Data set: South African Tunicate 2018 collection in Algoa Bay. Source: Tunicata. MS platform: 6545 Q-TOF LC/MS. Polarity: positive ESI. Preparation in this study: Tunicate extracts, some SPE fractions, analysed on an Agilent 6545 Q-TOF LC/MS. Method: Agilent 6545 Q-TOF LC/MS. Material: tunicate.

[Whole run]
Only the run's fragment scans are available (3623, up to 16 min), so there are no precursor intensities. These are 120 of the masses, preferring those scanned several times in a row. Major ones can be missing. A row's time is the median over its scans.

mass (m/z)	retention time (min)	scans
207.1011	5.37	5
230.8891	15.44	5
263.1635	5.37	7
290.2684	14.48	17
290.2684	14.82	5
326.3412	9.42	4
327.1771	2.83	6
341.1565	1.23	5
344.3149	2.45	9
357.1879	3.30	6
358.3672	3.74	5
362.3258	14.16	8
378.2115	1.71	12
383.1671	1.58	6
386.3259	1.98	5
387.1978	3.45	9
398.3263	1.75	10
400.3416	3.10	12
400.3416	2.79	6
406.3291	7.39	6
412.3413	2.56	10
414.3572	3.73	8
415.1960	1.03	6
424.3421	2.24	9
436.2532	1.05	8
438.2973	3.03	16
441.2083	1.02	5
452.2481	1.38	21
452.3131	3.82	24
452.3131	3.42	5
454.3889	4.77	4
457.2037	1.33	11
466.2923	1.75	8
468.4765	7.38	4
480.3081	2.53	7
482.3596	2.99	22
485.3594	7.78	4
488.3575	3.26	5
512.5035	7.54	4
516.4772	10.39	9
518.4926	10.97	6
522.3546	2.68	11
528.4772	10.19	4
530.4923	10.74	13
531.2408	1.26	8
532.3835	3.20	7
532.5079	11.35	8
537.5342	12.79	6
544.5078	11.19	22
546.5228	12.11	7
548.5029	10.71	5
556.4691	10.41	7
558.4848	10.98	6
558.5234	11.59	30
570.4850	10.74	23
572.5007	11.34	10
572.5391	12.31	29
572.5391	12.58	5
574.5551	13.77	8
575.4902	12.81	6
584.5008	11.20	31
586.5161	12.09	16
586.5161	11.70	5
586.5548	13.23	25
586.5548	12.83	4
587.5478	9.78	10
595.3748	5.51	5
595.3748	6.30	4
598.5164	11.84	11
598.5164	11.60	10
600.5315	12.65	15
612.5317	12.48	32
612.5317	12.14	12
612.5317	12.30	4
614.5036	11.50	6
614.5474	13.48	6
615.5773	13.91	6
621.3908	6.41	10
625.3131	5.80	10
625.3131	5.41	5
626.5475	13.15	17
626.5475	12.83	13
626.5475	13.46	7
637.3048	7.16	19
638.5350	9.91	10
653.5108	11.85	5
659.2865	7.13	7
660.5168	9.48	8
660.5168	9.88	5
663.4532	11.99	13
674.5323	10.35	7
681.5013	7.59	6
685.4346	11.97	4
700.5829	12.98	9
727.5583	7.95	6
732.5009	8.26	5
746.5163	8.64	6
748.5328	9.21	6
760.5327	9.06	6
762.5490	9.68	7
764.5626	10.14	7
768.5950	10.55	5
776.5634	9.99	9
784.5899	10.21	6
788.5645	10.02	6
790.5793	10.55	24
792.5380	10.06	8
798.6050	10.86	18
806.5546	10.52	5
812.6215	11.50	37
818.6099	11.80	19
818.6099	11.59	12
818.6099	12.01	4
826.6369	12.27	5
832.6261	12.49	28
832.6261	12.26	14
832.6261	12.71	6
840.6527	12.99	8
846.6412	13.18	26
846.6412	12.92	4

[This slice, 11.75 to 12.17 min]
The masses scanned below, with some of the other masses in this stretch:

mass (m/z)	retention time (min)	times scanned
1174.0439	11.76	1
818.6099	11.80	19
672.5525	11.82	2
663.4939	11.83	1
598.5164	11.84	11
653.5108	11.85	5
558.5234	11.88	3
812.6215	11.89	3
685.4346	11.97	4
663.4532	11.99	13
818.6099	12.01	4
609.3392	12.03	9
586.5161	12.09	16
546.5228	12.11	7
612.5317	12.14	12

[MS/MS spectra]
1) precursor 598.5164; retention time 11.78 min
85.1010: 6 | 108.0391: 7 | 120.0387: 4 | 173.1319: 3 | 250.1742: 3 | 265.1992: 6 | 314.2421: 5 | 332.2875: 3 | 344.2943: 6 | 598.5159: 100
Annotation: By mass alone: 173.1319 C13H17+, 85.1010 C6H13+. No confident formula. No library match.

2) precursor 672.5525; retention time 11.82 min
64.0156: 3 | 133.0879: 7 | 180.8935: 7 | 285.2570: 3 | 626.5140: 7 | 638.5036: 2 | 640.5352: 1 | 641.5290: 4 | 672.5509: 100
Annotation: Reads as inorganic or metal-containing ion. Estimated probability 0.65.

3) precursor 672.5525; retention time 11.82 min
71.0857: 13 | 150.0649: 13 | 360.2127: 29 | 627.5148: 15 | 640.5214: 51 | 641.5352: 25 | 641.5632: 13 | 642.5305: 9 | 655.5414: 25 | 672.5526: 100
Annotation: Reads as inorganic or metal-containing ion. Estimated probability 0.65.

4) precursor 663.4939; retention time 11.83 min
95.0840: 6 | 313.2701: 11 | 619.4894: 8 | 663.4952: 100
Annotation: Tentative composition C36H72O8P+. This scan alone may not settle the call.

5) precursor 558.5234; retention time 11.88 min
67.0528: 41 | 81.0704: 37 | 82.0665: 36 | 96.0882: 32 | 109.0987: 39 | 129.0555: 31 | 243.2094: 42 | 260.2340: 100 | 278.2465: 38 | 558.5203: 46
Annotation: Tentative composition C37H68NO2+. This scan alone may not settle the call.

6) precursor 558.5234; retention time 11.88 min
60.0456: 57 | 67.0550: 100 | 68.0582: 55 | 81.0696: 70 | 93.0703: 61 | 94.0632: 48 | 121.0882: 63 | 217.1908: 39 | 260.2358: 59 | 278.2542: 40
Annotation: Tentative composition C37H68NO2+. This scan alone may not settle the call.

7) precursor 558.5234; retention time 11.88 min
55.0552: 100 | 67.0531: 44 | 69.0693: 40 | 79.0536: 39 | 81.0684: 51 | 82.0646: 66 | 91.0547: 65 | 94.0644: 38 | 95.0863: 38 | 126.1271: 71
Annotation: Tentative composition C37H68NO2+. This scan alone may not settle the call. Estimated probability 0.72.
Peak formulas, by exact mass: 126.1271: C8H16N+; 95.0863: C7H11+; 94.0644: C6H8N+; 91.0547: C7H7+; 82.0646: C5H8N+; 79.0536: C6H7+; 69.0693: C5H9+

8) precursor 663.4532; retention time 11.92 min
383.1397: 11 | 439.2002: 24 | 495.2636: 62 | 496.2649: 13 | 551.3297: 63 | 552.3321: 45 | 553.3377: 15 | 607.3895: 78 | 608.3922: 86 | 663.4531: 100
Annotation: Likely formula C42H63O4P ([M+H]+, ion C42H64O4P+). This scan alone may not settle the call. Estimated probability 0.81.
Ranked candidates for C42H63O4P [M+H]+: 28% Tris(2,4-di-tert-butylphenyl)phosphate, CC(C)(C)c1ccc(OP(=O)(Oc2ccc(C(C)(C)C)cc2C(C)(C)C)Oc2ccc(C(C)(C)C)cc2C(C)(C)C)c(C(C)(C)C)c1; 3% CC(C)(C)c1cc(OP(=O)(Oc2ccc(C(C)(C)C)cc2C(C)(C)C)Oc2ccc(C(C)(C)C)cc2C(C)(C)C)cc(C(C)(C)C)c1; 69% something else
Peak formulas, by exact mass: 663.4531: C42H64O4P+ (precursor); 607.3895: C38H56O4P+ (C4H8 lost); 551.3297: C34H48O4P+; 495.2636: C30H40O4P+; 383.1397: C22H24O4P+

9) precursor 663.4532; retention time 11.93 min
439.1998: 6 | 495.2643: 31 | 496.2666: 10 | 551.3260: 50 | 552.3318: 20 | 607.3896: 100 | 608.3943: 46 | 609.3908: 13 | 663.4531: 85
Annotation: Likely formula C42H63O4P ([M+H]+, ion C42H64O4P+). This scan alone may not settle the call. Estimated probability 0.81.
Ranked candidates for C42H63O4P [M+H]+: 28% Tris(2,4-di-tert-butylphenyl)phosphate, CC(C)(C)c1ccc(OP(=O)(Oc2ccc(C(C)(C)C)cc2C(C)(C)C)Oc2ccc(C(C)(C)C)cc2C(C)(C)C)c(C(C)(C)C)c1; 3% CC(C)(C)c1cc(OP(=O)(Oc2ccc(C(C)(C)C)cc2C(C)(C)C)Oc2ccc(C(C)(C)C)cc2C(C)(C)C)cc(C(C)(C)C)c1; 69% something else
Peak formulas, by exact mass: 663.4531: C42H64O4P+ (precursor); 607.3896: C38H56O4P+ (C4H8 lost); 551.3260: C34H48O4P+; 495.2643: C30H40O4P+

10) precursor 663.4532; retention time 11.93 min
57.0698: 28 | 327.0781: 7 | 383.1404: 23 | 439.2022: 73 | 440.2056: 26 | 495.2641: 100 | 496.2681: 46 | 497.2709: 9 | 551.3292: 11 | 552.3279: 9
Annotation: [M+H]+ of C42H63O4P, probably Tris(2,4-di-tert-butylphenyl)phosphate, CC(C)(C)c1ccc(OP(=O)(Oc2ccc(C(C)(C)C)cc2C(C)(C)C)Oc2ccc(C(C)(C)C)cc2C(C)(C)C)c(C(C)(C)C)c1. Estimated probability 0.82. Class: Organic phosphoric acids and derivatives.
Ranked candidates for C42H63O4P [M+H]+: 82% Tris(2,4-di-tert-butylphenyl)phosphate, CC(C)(C)c1ccc(OP(=O)(Oc2ccc(C(C)(C)C)cc2C(C)(C)C)Oc2ccc(C(C)(C)C)cc2C(C)(C)C)c(C(C)(C)C)c1; 18% something else
Peak formulas, by exact mass: 551.3292: C34H48O4P+; 495.2641: C30H40O4P+; 439.2022: C26H32O4P+; 383.1404: C22H24O4P+; 327.0781: C18H16O4P+; 57.0698: C4H9+ (*C(C)(C)C)

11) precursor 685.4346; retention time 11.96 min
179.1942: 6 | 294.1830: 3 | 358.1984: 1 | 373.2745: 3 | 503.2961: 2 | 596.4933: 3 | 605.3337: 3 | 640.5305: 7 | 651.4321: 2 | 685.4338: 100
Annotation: Elutes with scan 10, and the two masses fit one molecule, C42H63O4P, as [M+H]+ there and [M+Na]+ here. The ion is then C42H63NaO4P+.

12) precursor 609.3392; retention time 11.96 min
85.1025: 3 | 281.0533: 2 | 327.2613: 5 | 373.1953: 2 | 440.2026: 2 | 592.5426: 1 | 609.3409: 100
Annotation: Reads as siloxane background ion. This scan alone may not settle the call. Estimated probability 0.93.

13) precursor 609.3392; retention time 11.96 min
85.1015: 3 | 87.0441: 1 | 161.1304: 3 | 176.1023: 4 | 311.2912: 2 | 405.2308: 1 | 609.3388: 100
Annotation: The ion is C34H50NaO8+. Another ion of the same compound would help confirm this.

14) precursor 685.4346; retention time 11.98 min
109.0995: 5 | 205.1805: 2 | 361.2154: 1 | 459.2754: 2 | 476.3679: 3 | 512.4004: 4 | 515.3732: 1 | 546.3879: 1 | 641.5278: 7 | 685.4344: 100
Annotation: Comes out with scan 10, and together they fit one molecule, C42H63O4P, as [M+H]+ there and [M+Na]+ here. The ion is then C42H63NaO4P+.

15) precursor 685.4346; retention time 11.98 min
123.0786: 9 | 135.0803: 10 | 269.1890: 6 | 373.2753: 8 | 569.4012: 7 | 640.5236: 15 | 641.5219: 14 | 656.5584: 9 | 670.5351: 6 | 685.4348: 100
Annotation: Elutes with scan 10, and together they fit one molecule, C42H63O4P, as [M+H]+ there and [M+Na]+ here. The ion is then C42H63NaO4P+.

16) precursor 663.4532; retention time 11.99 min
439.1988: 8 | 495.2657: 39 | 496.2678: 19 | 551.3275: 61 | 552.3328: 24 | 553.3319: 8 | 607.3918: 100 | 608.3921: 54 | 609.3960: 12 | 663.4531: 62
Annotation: Likely formula C42H63O4P ([M+H]+, ion C42H64O4P+). This scan alone may not settle the call. Estimated probability 0.74.
Peak formulas, by exact mass: 663.4531: C42H64O4P+ (precursor); 607.3918: C38H56O4P+ (C4H8 lost); 551.3275: C34H48O4P+; 495.2657: C30H40O4P+

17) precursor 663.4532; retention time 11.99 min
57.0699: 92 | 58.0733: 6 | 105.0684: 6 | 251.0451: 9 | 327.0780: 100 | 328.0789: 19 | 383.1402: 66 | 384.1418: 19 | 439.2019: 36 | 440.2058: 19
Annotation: Likely formula C42H63O4P ([M+H]+, ion C42H64O4P+). Estimated probability 0.96.
Ranked candidates for C42H63O4P [M+H]+: 47% Tris(2,4-di-tert-butylphenyl)phosphate, CC(C)(C)c1ccc(OP(=O)(Oc2ccc(C(C)(C)C)cc2C(C)(C)C)Oc2ccc(C(C)(C)C)cc2C(C)(C)C)c(C(C)(C)C)c1; 5% tris[2-(2,4,4-trimethylpentan-2-yl)phenyl] phosphate, CC(C)(C)CC(C)(C)c1ccccc1OP(=O)(Oc1ccccc1C(C)(C)CC(C)(C)C)Oc1ccccc1C(C)(C)CC(C)(C)C; 48% something else
Peak formulas, by exact mass: 439.2019: C26H32O4P+; 383.1402: C22H24O4P+; 327.0780: C18H16O4P+; 57.0699: C4H9+

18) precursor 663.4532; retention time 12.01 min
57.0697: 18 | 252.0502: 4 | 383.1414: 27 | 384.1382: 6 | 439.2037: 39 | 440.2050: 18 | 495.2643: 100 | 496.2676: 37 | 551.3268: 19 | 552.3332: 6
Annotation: [M+H]+ of C42H63O4P, probably Tris(2,4-di-tert-butylphenyl)phosphate, CC(C)(C)c1ccc(OP(=O)(Oc2ccc(C(C)(C)C)cc2C(C)(C)C)Oc2ccc(C(C)(C)C)cc2C(C)(C)C)c(C(C)(C)C)c1. Estimated probability 0.81. Class: Organic phosphoric acids and derivatives.
Ranked candidates for C42H63O4P [M+H]+: 81% Tris(2,4-di-tert-butylphenyl)phosphate, CC(C)(C)c1ccc(OP(=O)(Oc2ccc(C(C)(C)C)cc2C(C)(C)C)Oc2ccc(C(C)(C)C)cc2C(C)(C)C)c(C(C)(C)C)c1; 19% something else
Peak formulas, by exact mass: 551.3268: C34H48O4P+; 495.2643: C30H40O4P+; 439.2037: C26H32O4P+; 383.1414: C22H24O4P+; 57.0697: C4H9+ (*C(C)(C)C)

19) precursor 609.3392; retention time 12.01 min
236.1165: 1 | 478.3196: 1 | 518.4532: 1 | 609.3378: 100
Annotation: Tentative composition C34H50NaO8+. Another ion of the same compound would help confirm this. Estimated probability 0.71.
Peak formulas, by exact mass: 609.3378: C34H50NaO8+ (precursor); 236.1165: C15H17NaO+•

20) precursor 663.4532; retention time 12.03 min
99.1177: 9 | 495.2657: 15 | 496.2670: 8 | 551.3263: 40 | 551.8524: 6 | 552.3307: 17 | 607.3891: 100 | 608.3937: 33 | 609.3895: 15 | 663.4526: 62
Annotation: Likely formula C42H63O4P ([M+H]+, ion C42H64O4P+). This scan alone may not settle the call. Estimated probability 0.74.
Peak formulas, by exact mass: 663.4526: C42H64O4P+ (precursor); 607.3891: C38H56O4P+ (C4H8 lost); 551.3263: C34H48O4P+; 495.2657: C30H40O4P+; 99.1177: C7H15+

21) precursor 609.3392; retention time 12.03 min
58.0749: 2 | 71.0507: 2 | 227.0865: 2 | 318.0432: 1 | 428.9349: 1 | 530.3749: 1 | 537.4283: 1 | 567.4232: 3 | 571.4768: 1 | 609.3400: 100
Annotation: Tentative composition C34H50NaO8+. Another ion of the same compound would help confirm this.

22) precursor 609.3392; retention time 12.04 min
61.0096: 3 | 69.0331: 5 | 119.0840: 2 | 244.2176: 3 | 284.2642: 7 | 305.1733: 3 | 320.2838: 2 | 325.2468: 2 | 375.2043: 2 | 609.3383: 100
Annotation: Tentative composition C34H50NaO8+. Another ion of the same compound would help confirm this.

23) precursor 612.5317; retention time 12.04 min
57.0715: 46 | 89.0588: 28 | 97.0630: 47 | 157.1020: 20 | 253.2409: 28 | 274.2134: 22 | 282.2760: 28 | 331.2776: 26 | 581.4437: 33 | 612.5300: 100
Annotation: By mass alone: 157.1020 C12H13+, 89.0588 C4H9O2+. No confident formula. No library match.

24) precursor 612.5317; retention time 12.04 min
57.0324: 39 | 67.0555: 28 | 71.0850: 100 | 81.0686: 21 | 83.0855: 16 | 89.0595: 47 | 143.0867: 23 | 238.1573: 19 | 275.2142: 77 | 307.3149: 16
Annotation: By mass alone: 89.0595 C4H9O2+, 83.0855 C6H11+, 71.0850 C5H11+. No confident formula. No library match.

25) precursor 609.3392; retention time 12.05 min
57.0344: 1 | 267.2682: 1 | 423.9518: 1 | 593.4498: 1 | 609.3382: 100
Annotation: Tentatively Cc1cc(CCC(=O)OCCOCCOCCOC(=O)CCc2cc(C)c(O)c(C(C)(C)C)c2)cc(C(C)(C)C)c1O (C34H50O8, [M+Na]+). Another ion of the same compound would help confirm this. Estimated probability 0.68.
Peak formulas, by exact mass: 609.3382: C34H50NaO8+ (precursor); 267.2682: C18H35O+; 57.0344: C3H5O+

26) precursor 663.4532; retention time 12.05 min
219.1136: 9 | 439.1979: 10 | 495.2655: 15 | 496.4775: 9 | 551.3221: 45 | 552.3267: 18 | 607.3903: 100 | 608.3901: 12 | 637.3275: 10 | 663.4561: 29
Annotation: Likely formula C42H63O4P ([M+H]+, ion C42H64O4P+). This scan alone may not settle the call. Estimated probability 0.91.
Ranked candidates for C42H63O4P [M+H]+: 39% Tris(2,4-di-tert-butylphenyl)phosphate, CC(C)(C)c1ccc(OP(=O)(Oc2ccc(C(C)(C)C)cc2C(C)(C)C)Oc2ccc(C(C)(C)C)cc2C(C)(C)C)c(C(C)(C)C)c1; 5% tris(2,6-ditert-butylphenyl) phosphate, CC(C)(C)c1cccc(C(C)(C)C)c1OP(=O)(Oc1c(C(C)(C)C)cccc1C(C)(C)C)Oc1c(C(C)(C)C)cccc1C(C)(C)C; 5% tris(2,5-ditert-butylphenyl) phosphate, CC(C)(C)c1ccc(C(C)(C)C)c(OP(=O)(Oc2cc(C(C)(C)C)ccc2C(C)(C)C)Oc2cc(C(C)(C)C)ccc2C(C)(C)C)c1; 51% something else
Peak formulas, by exact mass: 663.4561: C42H64O4P+ (precursor); 607.3903: C38H56O4P+ (C4H8 lost); 495.2655: C30H40O4P+; 219.1136: C10H20O3P+

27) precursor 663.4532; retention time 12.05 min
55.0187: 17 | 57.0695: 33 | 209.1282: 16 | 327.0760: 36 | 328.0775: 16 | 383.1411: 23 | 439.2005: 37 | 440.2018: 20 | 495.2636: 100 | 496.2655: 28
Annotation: By mass alone: 57.0695 C4H9+, 55.0187 C3H3O+. No confident formula. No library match.

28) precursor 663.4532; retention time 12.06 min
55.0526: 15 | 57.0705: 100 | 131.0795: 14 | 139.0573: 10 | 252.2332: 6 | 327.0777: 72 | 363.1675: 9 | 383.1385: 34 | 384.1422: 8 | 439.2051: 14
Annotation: Likely formula C42H63O4P ([M+H]+, ion C42H64O4P+). Estimated probability 0.93.
Ranked candidates for C42H63O4P [M+H]+: 27% Tris(2,4-di-tert-butylphenyl)phosphate, CC(C)(C)c1ccc(OP(=O)(Oc2ccc(C(C)(C)C)cc2C(C)(C)C)Oc2ccc(C(C)(C)C)cc2C(C)(C)C)c(C(C)(C)C)c1; 5% tris[2-(2,4,4-trimethylpentan-2-yl)phenyl] phosphate, CC(C)(C)CC(C)(C)c1ccccc1OP(=O)(Oc1ccccc1C(C)(C)CC(C)(C)C)Oc1ccccc1C(C)(C)CC(C)(C)C; 3% tris[4-(2,4,4-trimethylpentan-2-yl)phenyl] phosphate, CC(C)(C)CC(C)(C)c1ccc(OP(=O)(Oc2ccc(C(C)(C)CC(C)(C)C)cc2)Oc2ccc(C(C)(C)CC(C)(C)C)cc2)cc1; 65% something else
Peak formulas, by exact mass: 439.2051: C26H32O4P+; 383.1385: C22H24O4P+; 327.0777: C18H16O4P+; 57.0705: C4H9+

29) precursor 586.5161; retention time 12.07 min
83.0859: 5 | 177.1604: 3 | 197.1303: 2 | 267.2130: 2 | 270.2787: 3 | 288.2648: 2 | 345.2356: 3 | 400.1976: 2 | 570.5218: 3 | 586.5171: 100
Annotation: By mass alone: 83.0859 C6H11+. No confident formula. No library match.

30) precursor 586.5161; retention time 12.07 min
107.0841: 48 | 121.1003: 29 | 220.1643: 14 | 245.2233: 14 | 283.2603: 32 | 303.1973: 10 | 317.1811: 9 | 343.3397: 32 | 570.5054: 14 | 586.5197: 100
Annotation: Tentative composition C36H69NNaO3+.

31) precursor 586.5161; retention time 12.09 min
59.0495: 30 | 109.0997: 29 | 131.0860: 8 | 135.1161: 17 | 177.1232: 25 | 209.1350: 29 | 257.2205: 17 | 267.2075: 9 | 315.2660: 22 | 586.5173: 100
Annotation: By mass alone: 135.1161 C10H15+, 131.0860 C10H11+, 59.0495 C3H7O+. No confident formula. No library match.

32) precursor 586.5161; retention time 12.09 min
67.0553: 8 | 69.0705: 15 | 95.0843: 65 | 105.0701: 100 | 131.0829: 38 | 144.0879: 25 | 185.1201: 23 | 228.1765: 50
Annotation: By mass alone: 105.0701 C8H9+, 69.0705 C5H9+. No confident formula. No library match.

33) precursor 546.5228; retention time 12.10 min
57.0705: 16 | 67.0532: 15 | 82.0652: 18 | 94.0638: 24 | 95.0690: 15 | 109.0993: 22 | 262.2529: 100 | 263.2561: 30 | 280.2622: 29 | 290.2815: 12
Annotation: A weak lead: Cer 36:2;O2, C36H69NO3, [M+H-H2O]+. Estimated probability 0.57.
Peak formulas, by exact mass: 280.2622: C18H34NO+; 262.2529: C18H32N+; 82.0652: C5H8N+; 57.0705: C4H9+

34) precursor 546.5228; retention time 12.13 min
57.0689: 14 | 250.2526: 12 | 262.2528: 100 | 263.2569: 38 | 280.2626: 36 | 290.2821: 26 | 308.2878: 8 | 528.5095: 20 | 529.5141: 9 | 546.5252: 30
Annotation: The ion is C36H68NO2+. Estimated probability 0.96. Class: Fatty Acyls.
Peak formulas, by exact mass: 546.5252: C36H68NO2+ (precursor); 280.2626: C18H34NO+; 262.2528: C18H32N+; 250.2526: C17H32N+; 57.0689: C4H9+

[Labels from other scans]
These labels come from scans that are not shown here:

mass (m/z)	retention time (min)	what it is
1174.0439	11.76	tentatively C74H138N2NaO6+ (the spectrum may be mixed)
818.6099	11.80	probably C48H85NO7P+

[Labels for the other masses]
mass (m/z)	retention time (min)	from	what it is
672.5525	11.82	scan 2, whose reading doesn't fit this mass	unknown
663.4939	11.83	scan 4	tentatively C36H72O8P+
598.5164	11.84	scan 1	unknown
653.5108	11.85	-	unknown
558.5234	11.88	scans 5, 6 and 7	tentatively C37H68NO2+
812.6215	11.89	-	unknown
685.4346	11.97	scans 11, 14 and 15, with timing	probably [M+Na]+ of the molecule that gives 663.4532 (likely Tris(2,4-di-tert-butylphenyl)phosphate), usually a lab contaminant
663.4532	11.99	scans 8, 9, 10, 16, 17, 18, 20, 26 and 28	likely Tris(2,4-di-tert-butylphenyl)phosphate, C42H63O4P [M+H]+, usually a lab contaminant
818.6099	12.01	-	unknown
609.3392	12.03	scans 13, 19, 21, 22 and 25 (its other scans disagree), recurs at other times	tentatively Cc1cc(CCC(=O)OCCOCCOCCOC(=O)CCc2cc(C)c(O)c(C(C)(C)C)c2)cc(C(C)(C)C)c1O, C34H50O8 [M+Na]+, usually a lab contaminant (perhaps background, or a peak's tail)
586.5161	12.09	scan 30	tentatively C36H69NNaO3+
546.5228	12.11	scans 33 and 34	tentatively Cer 36:2;O2, C36H69NO3 [M+H-H2O]+
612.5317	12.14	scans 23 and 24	unknown

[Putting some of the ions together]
- At 11.99 min, 2 masses probably come from one molecule, likely Tris(2,4-di-tert-butylphenyl)phosphate (C42H63O4P), usually a lab contaminant: 663.4532 [M+H]+ and 685.4346 [M+Na]+.